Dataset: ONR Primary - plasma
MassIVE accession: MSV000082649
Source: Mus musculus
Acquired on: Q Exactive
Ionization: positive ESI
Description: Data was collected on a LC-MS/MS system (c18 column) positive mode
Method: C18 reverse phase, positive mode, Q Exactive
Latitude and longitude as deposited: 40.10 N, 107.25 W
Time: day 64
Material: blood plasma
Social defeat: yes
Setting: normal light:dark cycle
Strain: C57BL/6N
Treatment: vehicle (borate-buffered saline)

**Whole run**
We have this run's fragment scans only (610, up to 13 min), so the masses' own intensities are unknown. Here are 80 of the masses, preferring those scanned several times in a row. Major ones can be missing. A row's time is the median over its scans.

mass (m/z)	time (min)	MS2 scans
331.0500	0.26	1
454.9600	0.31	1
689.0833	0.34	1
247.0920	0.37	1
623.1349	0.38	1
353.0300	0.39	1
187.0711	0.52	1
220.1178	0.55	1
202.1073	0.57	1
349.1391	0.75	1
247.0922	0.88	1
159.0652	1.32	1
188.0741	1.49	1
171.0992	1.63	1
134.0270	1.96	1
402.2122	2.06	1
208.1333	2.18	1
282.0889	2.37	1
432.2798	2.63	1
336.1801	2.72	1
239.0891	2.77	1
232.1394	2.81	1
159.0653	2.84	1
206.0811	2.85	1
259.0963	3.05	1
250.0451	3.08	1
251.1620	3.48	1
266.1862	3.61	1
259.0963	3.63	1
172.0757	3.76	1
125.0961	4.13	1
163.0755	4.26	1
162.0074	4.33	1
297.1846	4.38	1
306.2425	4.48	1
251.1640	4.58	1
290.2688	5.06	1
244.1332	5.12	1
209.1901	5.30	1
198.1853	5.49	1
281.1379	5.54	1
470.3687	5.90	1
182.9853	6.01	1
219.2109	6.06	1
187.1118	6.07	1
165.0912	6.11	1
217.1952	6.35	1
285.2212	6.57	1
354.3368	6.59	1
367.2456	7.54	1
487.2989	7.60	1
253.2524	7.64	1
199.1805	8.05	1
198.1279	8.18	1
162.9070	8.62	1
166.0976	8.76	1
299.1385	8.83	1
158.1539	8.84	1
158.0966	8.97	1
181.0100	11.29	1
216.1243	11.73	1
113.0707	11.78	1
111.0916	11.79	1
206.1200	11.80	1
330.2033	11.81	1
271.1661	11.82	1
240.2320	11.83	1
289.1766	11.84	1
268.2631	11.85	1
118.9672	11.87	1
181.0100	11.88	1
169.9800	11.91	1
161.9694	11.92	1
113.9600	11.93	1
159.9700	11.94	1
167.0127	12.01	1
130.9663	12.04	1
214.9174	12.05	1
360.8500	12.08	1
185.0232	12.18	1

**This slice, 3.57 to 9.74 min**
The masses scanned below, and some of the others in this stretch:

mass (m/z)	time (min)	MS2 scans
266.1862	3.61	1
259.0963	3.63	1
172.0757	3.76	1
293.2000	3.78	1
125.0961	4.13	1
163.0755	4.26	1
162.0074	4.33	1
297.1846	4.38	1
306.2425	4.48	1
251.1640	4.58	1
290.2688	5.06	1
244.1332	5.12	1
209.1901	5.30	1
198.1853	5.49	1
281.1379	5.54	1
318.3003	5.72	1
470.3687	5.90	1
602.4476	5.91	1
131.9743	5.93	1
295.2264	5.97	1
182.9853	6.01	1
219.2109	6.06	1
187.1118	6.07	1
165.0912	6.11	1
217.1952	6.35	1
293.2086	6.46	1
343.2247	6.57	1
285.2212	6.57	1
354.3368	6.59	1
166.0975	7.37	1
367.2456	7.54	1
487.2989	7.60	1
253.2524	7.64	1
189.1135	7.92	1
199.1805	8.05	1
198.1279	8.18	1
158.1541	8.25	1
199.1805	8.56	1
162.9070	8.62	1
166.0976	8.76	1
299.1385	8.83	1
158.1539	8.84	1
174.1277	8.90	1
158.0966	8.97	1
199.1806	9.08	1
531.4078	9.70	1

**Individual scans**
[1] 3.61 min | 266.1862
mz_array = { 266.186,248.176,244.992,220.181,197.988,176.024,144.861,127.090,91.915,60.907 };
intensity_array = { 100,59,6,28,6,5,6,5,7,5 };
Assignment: Composition C14H24N3O2+; not identified further. A better scan would help confirm this.
Annotated peaks:
- 220.181 = C13H22N3+
- 248.176 = C14H22N3O+
- 266.186 = precursor
Structure candidates for C14H23N3O2 [M+H]+, most likely first:
- CCCn1cnc2c1CCC(CCCN)(C(=O)O)C2 23%
- not listed 77%

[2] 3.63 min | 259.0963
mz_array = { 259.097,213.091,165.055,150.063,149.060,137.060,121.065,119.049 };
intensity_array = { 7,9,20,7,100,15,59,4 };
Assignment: [M+H]+ of C15H14O4, probably O-Desmethylangolensin, CC(C(=O)c1ccc(O)cc1O)c1ccc(O)cc1. Likely class: Stilbenes.
Annotated peaks:
- 119.049 = C8H7O+
- 121.065 = C8H9O+ (*C(C)c1ccc(O)cc1)
- 137.060 = C8H9O2+
- 149.060 = C9H9O2+ (*C(=O)C(C)c1ccc(O)cc1)
- 165.055 = C9H9O3+ (*C(C)C(=O)c1ccc(O)cc1O)
- 213.091 = C14H13O2+
- 259.097 = precursor
Structure candidates for C15H14O4 [M+H]+, most likely first:
- O-Desmethylangolensin, CC(C(=O)c1ccc(O)cc1O)c1ccc(O)cc1 72%
- not listed 28%

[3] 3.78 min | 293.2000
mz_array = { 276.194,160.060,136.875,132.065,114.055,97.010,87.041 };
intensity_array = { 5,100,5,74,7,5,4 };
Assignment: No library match. Formula: undetermined.

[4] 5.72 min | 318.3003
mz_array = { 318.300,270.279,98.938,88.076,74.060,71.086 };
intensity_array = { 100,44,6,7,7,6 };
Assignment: C18H40NO3+; most likely C18H39NO3 as [M+H]+. No structure assigned.
Annotated peaks:
- 71.086 = C5H11+
- 74.060 = C3H8NO+
- 88.076 = C4H10NO+
- 270.279 = C17H36NO+
- 318.300 = precursor
Structure candidates for C18H36O3 [M+NH4]+, most likely first:
- 10(S)-Hydroxyoctadecanoic acid, CCCCCCCCC(O)CCCCCCCCC(=O)O 10%
- not listed 90%

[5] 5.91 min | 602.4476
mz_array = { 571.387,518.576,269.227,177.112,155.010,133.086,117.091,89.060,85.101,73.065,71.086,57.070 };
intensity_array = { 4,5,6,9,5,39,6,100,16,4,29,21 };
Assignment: [M+NH4]+ of C29H60O11; best candidate, uncertain: CCCCCCCCCOCCOCCOCCOCCOCCOCCOCCOCCOCCOCCO. Likely class: Organooxygen compounds.
Annotated peaks:
- 57.070 = C4H9+
- 71.086 = C5H11+
- 73.065 = C4H9O+
- 85.101 = C6H13+
- 89.060 = C4H9O2+
- 117.091 = C6H13O2+
- 133.086 = C6H13O3+
- 177.112 = C8H17O4+
- 269.227 = C20H29+
Structure candidates for C29H60O11 [M+NH4]+, most likely first:
- CCCCCCCCCOCCOCCOCCOCCOCCOCCOCCOCCOCCOCCO 59%
- not listed 41%

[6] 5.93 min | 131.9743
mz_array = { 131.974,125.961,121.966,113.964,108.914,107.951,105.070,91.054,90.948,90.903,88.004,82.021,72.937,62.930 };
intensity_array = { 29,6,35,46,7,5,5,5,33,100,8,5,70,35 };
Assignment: Likely inorganic or metal-containing ion.

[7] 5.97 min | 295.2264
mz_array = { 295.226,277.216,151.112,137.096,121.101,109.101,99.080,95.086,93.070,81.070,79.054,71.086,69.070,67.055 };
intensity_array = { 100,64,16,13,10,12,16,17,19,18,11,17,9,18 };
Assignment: Tentatively the lipid FA 18:3;O (C18H30O3, [M+H]+).
Annotated peaks:
- 67.055 = C5H7+
- 69.070 = C5H9+
- 71.086 = C5H11+
- 79.054 = C6H7+
- 81.070 = C6H9+
- 93.070 = C7H9+
- 95.086 = C7H11+
- 99.080 = C6H11O+
- 109.101 = C8H13+
- 121.101 = C9H13+
- 137.096 = C9H13O+
- 151.112 = C10H15O+
- 277.216 = C18H29O2+
- 295.226 = precursor

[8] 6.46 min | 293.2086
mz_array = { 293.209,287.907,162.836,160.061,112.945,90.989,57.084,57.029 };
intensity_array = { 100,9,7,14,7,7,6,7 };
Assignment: Best ion formula, uncertain: C16H30NaO3+. Another ion of the same compound would help confirm this.

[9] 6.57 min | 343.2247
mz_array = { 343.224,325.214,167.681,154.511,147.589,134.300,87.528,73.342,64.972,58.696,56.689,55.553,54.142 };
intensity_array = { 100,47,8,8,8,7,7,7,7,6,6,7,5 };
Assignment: Best ion formula, uncertain: C20H32NaO3+. A better scan would help confirm this.

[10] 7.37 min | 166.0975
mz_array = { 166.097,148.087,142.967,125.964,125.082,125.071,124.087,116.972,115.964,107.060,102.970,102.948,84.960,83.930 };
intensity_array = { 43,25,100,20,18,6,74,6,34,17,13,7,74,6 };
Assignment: C8H12N3O+; most likely C8H11N3O as [M+H]+. No structure assigned. Much of the strong signal is not assigned to this ion.

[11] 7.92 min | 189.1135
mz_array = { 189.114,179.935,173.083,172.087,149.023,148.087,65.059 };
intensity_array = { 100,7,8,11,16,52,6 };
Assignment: Composition C10H13N4+; not identified further. A better scan would help confirm this.
Annotated peaks:
- 148.087 = C8H10N3+
- 172.087 = C10H10N3+
- 189.114 = precursor

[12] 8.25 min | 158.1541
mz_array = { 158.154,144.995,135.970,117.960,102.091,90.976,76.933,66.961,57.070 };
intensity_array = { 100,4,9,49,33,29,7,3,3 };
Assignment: C9H20NO+; most likely C9H19NO as [M+H]+. No structure assigned.

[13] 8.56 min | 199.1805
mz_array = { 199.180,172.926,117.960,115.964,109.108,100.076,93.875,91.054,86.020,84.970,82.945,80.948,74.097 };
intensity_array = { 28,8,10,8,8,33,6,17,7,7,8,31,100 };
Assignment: C11H23N2O+; most likely C11H22N2O as [M+H]+. No structure assigned. Likely class: Organic carbonic acids and derivatives. A better scan would help confirm this.
Annotated peaks:
- 74.097 = C4H12N+
- 91.054 = C7H7+
- 100.076 = C5H10NO+
- 199.180 = precursor
Structure candidates for C11H22N2O [M+H]+, most likely first:
- 3-cyclohexyl-1,1-diethylurea, CCN(CC)C(=O)NC1CCCCC1 18%
- not listed 82%

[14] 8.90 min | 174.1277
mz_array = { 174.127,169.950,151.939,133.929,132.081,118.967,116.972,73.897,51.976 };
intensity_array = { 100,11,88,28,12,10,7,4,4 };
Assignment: Best ion formula, uncertain: C12H16N+. This spectrum alone may not be enough to confirm it.

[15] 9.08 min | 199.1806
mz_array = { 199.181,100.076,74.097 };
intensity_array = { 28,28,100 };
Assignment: C11H23N2O+; most likely C11H22N2O as [M+H]+. No structure assigned. Likely class: Organic carbonic acids and derivatives.
Annotated peaks:
- 74.097 = C4H12N+
- 100.076 = C5H10NO+
- 199.181 = precursor
Structure candidates for C11H22N2O [M+H]+, most likely first:
- 3-cyclohexyl-1,1-diethylurea, CCN(CC)C(=O)NC1CCCCC1 11%
- not listed 89%

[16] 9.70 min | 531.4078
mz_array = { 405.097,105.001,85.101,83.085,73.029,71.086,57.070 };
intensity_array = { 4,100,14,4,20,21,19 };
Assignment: [M+H]+ of C30H58O5S; probably CCCCCCCCCCCCOC(=O)CCSCCC(=O)OCCCCCCC(O)CCCCC or a near isomer. Likely class: Carboxylic acids and derivatives.
Annotated peaks:
- 57.070 = C4H9+
- 71.086 = C5H11+
- 73.029 = C3H5O2+
- 83.085 = C6H11+
- 85.101 = C6H13+
- 105.001 = C3H5O2S+

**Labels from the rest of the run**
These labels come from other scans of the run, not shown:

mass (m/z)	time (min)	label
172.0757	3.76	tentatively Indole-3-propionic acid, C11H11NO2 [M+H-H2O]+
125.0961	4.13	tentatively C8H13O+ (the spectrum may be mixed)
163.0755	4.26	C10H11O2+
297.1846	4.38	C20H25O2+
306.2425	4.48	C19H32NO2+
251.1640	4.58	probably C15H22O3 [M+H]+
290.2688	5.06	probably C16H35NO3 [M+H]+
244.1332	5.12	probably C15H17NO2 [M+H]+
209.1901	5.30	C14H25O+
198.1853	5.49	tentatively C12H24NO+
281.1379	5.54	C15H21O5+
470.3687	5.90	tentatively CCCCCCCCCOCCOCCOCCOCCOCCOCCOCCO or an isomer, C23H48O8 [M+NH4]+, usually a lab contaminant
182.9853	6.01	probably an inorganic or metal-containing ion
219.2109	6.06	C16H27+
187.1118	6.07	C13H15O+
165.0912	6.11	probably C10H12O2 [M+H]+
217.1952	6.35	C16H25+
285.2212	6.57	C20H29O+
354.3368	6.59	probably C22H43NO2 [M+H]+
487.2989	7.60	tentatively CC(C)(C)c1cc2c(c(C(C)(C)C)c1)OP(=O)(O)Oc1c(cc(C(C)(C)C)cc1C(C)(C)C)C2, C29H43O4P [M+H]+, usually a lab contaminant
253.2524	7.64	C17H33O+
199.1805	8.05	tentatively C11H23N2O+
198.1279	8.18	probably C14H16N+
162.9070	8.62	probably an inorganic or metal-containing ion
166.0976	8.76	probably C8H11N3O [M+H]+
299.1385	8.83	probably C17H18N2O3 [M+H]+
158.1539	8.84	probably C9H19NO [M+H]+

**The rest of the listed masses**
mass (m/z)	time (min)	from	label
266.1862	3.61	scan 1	probably C14H24N3O2+
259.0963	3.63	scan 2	likely O-Desmethylangolensin, C15H14O4 [M+H]+
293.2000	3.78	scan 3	unassigned
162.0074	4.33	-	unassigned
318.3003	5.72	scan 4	probably C18H39NO3 [M+H]+
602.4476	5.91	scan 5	tentatively CCCCCCCCCOCCOCCOCCOCCOCCOCCOCCOCCOCCOCCO, C29H60O11 [M+NH4]+, usually a lab contaminant
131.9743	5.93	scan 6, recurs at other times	probably an inorganic or metal-containing ion (perhaps background, or a peak's tail)
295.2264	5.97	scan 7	tentatively FA 18:3;O, C18H30O3 [M+H]+
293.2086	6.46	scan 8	tentatively C16H30NaO3+
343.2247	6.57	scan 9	tentatively C20H32NaO3+
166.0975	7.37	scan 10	probably C8H11N3O [M+H]+ (the spectrum may be mixed)
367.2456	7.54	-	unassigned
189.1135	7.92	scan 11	probably C10H13N4+
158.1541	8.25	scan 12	probably C9H19NO [M+H]+
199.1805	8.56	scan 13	probably C11H22N2O [M+H]+
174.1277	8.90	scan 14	tentatively C12H16N+
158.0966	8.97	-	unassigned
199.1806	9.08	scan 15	probably C11H22N2O [M+H]+
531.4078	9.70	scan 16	likely CCCCCCCCCCCCOC(=O)CCSCCC(=O)OCCCCCCC(O)CCCCC or an isomer, C30H58O5S [M+H]+, usually a lab contaminant